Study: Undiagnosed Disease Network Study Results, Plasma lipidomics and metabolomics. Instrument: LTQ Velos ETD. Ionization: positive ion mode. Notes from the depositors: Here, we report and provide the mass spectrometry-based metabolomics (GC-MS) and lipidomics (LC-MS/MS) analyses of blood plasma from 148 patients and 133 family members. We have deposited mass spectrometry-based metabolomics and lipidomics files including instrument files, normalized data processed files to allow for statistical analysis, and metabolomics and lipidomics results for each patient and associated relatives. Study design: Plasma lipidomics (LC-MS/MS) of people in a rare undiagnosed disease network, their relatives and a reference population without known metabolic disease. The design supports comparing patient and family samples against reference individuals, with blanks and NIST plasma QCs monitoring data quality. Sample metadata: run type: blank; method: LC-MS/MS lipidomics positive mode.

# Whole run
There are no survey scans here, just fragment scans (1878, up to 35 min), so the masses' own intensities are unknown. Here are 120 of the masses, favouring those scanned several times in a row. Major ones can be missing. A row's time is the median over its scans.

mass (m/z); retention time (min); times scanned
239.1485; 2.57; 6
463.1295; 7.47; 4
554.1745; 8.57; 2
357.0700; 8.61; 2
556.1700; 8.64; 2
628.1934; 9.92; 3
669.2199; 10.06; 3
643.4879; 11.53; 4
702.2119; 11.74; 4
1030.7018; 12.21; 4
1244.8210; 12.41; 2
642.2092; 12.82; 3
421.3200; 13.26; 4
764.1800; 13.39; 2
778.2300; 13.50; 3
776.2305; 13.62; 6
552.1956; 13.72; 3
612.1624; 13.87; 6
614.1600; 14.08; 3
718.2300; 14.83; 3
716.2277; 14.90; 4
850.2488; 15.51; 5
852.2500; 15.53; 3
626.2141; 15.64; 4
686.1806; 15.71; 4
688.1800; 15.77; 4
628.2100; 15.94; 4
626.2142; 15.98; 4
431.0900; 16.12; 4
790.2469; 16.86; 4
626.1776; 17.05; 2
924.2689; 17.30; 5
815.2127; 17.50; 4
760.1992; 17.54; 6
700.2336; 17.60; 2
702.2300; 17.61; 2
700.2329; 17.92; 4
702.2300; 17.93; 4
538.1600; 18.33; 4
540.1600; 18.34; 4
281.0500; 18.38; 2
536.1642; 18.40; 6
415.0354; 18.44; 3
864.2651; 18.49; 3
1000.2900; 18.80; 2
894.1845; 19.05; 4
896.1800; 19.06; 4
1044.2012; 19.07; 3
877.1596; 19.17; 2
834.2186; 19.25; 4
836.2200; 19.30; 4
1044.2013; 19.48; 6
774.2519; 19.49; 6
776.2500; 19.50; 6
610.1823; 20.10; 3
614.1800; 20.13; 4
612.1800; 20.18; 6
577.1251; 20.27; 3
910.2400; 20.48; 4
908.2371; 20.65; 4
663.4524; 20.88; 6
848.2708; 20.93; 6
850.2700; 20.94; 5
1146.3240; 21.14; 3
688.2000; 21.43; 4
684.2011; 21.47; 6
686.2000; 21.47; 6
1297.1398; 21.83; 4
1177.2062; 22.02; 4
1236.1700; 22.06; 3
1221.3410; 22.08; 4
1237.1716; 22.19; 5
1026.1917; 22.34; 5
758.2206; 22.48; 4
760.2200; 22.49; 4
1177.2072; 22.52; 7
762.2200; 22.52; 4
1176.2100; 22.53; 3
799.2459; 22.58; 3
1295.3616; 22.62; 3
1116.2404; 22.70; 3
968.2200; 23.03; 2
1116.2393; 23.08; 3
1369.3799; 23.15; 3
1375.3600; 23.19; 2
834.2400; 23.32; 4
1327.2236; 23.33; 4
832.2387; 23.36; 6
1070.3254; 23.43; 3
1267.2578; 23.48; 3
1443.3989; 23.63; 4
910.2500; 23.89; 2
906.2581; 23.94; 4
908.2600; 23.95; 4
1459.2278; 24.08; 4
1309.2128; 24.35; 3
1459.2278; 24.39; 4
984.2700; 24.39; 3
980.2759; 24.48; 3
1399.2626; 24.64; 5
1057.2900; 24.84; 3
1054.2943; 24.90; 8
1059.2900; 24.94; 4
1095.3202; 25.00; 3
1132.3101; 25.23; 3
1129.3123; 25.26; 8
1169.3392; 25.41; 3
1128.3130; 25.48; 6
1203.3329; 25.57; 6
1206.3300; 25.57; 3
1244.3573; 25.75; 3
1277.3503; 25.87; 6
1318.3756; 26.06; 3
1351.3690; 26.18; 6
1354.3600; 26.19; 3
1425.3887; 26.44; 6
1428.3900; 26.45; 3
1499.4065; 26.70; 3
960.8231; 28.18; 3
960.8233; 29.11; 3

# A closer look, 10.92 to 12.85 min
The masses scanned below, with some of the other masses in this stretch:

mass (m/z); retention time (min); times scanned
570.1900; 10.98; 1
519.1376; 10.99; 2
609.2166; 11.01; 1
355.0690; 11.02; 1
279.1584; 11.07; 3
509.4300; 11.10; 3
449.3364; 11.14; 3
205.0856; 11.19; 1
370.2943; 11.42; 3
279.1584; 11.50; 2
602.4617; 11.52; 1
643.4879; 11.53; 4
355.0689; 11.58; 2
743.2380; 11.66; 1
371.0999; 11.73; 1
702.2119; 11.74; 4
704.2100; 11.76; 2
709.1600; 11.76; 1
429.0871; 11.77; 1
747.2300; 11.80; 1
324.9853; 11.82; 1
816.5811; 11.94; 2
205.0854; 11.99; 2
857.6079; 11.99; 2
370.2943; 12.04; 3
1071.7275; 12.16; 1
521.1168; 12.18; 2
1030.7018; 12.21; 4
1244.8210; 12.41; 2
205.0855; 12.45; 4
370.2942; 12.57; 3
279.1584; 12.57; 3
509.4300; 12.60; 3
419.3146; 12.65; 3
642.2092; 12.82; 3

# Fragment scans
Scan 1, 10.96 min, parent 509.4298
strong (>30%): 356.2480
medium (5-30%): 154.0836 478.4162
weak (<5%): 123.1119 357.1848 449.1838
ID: Ion formula probably C30H57N2O4+. A better scan would help confirm this.

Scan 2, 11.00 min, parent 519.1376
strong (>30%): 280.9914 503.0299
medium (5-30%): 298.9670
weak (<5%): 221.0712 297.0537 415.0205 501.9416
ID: Likely siloxane background ion. A better scan would help confirm this. Confidence 0.93.

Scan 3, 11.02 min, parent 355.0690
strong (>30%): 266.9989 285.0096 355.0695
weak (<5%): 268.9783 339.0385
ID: Likely siloxane background ion. Confidence 0.95.

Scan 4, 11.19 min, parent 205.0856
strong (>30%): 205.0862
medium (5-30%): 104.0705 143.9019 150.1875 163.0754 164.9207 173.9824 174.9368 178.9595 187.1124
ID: The ion is C12H13O3+. A better scan would help confirm this.

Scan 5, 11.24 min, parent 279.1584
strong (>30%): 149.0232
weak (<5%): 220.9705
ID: Likely formula C16H22O4 ([M+H]+, ion C16H23O4+). Confidence 0.83.
Ranked candidates for C16H22O4 [M+H]+: Diisobutyl phthalate, CC(C)COC(=O)c1ccccc1C(=O)OCC(C)C 0.11; Octyl hydrogen phthalate, CCCCCCCCOC(=O)c1ccccc1C(=O)O 0.07; Dibutyl phthalate, CCCCOC(=O)c1ccccc1C(=O)OCCCC 0.07; not listed 0.75
Annotated peaks: 149.0232 C8H5O3+

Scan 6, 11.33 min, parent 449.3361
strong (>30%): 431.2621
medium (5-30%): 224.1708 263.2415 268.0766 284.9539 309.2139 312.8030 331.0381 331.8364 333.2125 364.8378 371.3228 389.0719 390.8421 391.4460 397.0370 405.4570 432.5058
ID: Ion formula probably C26H45N2O4+. A better scan would help confirm this. Much of the strong signal is not assigned to this ion.

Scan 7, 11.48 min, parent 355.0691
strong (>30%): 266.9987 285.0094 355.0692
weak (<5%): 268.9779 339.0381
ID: Likely siloxane background ion. Confidence 0.95.

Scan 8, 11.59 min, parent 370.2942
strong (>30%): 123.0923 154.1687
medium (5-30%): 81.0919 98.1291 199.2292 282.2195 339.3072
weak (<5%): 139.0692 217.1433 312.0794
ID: Ion formula probably C21H40NO4+. A better scan would help confirm this. Much of the strong signal is not assigned to this ion.

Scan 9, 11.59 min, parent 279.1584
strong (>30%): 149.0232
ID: Likely formula C16H22O4 ([M+H]+, ion C16H23O4+). Confidence 0.82. Class: Benzene and substituted derivatives.
Ranked candidates for C16H22O4 [M+H]+: Diisobutyl phthalate, CC(C)COC(=O)c1ccccc1C(=O)OCC(C)C 0.26; Octyl hydrogen phthalate, CCCCCCCCOC(=O)c1ccccc1C(=O)O 0.06; Dibutyl phthalate, CCCCOC(=O)c1ccccc1C(=O)OCCCC 0.06; not listed 0.62
Annotated peaks: 149.0232 C8H5O3+

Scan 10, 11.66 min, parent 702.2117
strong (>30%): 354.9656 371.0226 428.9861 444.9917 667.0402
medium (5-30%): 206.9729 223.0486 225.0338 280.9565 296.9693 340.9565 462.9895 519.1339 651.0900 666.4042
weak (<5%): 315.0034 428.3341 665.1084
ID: Likely siloxane background ion. A better scan would help confirm this. Confidence 0.93.

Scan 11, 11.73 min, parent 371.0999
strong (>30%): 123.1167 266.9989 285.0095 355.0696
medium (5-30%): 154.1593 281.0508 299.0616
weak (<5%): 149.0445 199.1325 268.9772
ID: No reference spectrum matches. No formula scored well. Low-mass fragments fit 154.1593 C10H20N+, 123.1167 C9H15+.

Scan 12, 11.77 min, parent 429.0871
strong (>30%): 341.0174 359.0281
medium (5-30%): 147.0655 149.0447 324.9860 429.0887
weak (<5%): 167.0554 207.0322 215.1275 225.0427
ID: Likely siloxane background ion. Confidence 0.95.

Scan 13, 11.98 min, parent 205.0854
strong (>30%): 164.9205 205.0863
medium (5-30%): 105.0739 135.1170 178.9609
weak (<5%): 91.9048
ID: Ion formula probably C12H13O3+. A better scan would help confirm this.

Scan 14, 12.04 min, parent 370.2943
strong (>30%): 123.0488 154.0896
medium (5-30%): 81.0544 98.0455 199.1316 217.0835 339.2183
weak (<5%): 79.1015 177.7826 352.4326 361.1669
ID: Ion formula probably C21H40NO4+. Much of the strong signal is not assigned to this ion.

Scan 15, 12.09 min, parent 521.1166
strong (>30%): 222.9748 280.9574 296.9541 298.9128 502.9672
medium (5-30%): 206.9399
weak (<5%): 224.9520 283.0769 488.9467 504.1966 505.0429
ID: Likely siloxane background ion. A better scan would help confirm this. Confidence 0.93.

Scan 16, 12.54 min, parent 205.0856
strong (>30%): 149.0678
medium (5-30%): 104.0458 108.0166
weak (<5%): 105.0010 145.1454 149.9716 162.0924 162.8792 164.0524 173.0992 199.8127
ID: The ion is C12H13O3+. A better scan would help confirm this. Much of the strong signal is not assigned to this ion.

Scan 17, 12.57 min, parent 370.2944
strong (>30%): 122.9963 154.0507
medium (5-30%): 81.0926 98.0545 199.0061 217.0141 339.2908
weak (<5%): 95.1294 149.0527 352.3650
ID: Ion formula probably C21H40NO4+.

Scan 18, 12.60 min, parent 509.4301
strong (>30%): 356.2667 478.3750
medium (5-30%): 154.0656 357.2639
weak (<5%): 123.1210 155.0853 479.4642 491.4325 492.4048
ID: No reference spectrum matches. Candidate ion formulas, none certain: C30H57N2O4+ 0.87.

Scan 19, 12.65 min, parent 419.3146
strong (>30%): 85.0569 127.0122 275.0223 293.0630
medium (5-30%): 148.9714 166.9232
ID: The ion is C26H43O4+. A better scan would help confirm this. Much of the strong signal is not assigned to this ion.

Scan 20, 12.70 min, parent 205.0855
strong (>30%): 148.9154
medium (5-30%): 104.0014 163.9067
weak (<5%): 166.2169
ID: Ion formula probably C12H13O3+. A better scan would help confirm this. Much of the strong signal is not assigned to this ion.

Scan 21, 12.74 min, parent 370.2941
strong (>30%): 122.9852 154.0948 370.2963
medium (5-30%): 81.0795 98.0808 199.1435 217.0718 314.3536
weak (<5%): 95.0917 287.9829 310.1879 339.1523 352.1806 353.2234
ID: Ion formula probably C21H40NO4+. A better scan would help confirm this. Much of the strong signal is not assigned to this ion.

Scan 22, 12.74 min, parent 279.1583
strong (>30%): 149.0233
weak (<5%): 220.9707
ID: Likely formula C16H22O4 ([M+H]+, ion C16H23O4+). Confidence 0.81.
Ranked candidates for C16H22O4 [M+H]+: Octyl hydrogen phthalate, CCCCCCCCOC(=O)c1ccccc1C(=O)O 0.25; Diisobutyl phthalate, CC(C)COC(=O)c1ccccc1C(=O)OCC(C)C 0.06; Dibutyl phthalate, CCCCOC(=O)c1ccccc1C(=O)OCCCC 0.06; not listed 0.63
Annotated peaks: 149.0233 C8H5O3+

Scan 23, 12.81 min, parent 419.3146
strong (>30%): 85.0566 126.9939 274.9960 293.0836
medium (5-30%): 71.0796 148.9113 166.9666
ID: The ion is C26H43O4+. A better scan would help confirm this. Much of the strong signal is not assigned to this ion.

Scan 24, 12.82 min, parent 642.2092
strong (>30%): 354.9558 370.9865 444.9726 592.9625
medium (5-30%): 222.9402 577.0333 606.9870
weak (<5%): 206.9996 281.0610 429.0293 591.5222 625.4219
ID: Likely siloxane background ion. A better scan would help confirm this. Confidence 0.93.

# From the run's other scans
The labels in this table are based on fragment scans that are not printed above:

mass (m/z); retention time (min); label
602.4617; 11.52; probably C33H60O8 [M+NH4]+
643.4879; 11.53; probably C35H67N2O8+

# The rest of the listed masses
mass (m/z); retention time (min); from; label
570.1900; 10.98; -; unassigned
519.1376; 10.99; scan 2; probably a siloxane background ion
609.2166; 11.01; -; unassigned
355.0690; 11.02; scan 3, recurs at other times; probably a siloxane background ion (perhaps background, or a peak's tail)
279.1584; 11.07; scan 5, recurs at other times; probably C16H22O4 [M+H]+ (perhaps background, or a peak's tail)
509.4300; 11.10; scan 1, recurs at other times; tentatively C30H57N2O4+ (perhaps background, or a peak's tail)
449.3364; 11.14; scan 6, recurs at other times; tentatively C26H45N2O4+ (the spectrum may be mixed) (perhaps background, or a peak's tail)
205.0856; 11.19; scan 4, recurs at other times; probably C12H13O3+ (perhaps background, or a peak's tail)
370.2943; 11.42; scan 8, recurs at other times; tentatively C21H40NO4+ (the spectrum may be mixed) (perhaps background, or a peak's tail)
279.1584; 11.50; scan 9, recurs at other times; probably C16H22O4 [M+H]+ (perhaps background, or a peak's tail)
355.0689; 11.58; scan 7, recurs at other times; probably a siloxane background ion (perhaps background, or a peak's tail)
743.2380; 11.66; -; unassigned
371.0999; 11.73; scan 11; unassigned
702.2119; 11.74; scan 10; probably a siloxane background ion
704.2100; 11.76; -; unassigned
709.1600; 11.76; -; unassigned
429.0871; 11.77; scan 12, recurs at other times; probably a siloxane background ion (perhaps background, or a peak's tail)
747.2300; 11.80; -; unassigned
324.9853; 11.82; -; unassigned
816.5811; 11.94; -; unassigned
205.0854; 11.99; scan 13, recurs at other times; tentatively C12H13O3+ (perhaps background, or a peak's tail)
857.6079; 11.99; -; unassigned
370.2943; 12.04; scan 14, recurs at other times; tentatively C21H40NO4+ (the spectrum may be mixed) (perhaps background, or a peak's tail)
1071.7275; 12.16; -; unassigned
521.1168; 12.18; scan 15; probably a siloxane background ion
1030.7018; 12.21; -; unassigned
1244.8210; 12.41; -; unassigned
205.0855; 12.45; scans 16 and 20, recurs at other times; probably C12H13O3+ (the spectrum may be mixed) (perhaps background, or a peak's tail)
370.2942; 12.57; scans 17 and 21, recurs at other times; tentatively C21H40NO4+ (perhaps background, or a peak's tail)
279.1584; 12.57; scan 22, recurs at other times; probably C16H22O4 [M+H]+ (perhaps background, or a peak's tail)
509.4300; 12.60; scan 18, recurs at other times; unassigned (perhaps background, or a peak's tail)
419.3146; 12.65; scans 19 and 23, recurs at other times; probably C26H43O4+ (the spectrum may be mixed) (perhaps background, or a peak's tail)
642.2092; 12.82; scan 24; probably a siloxane background ion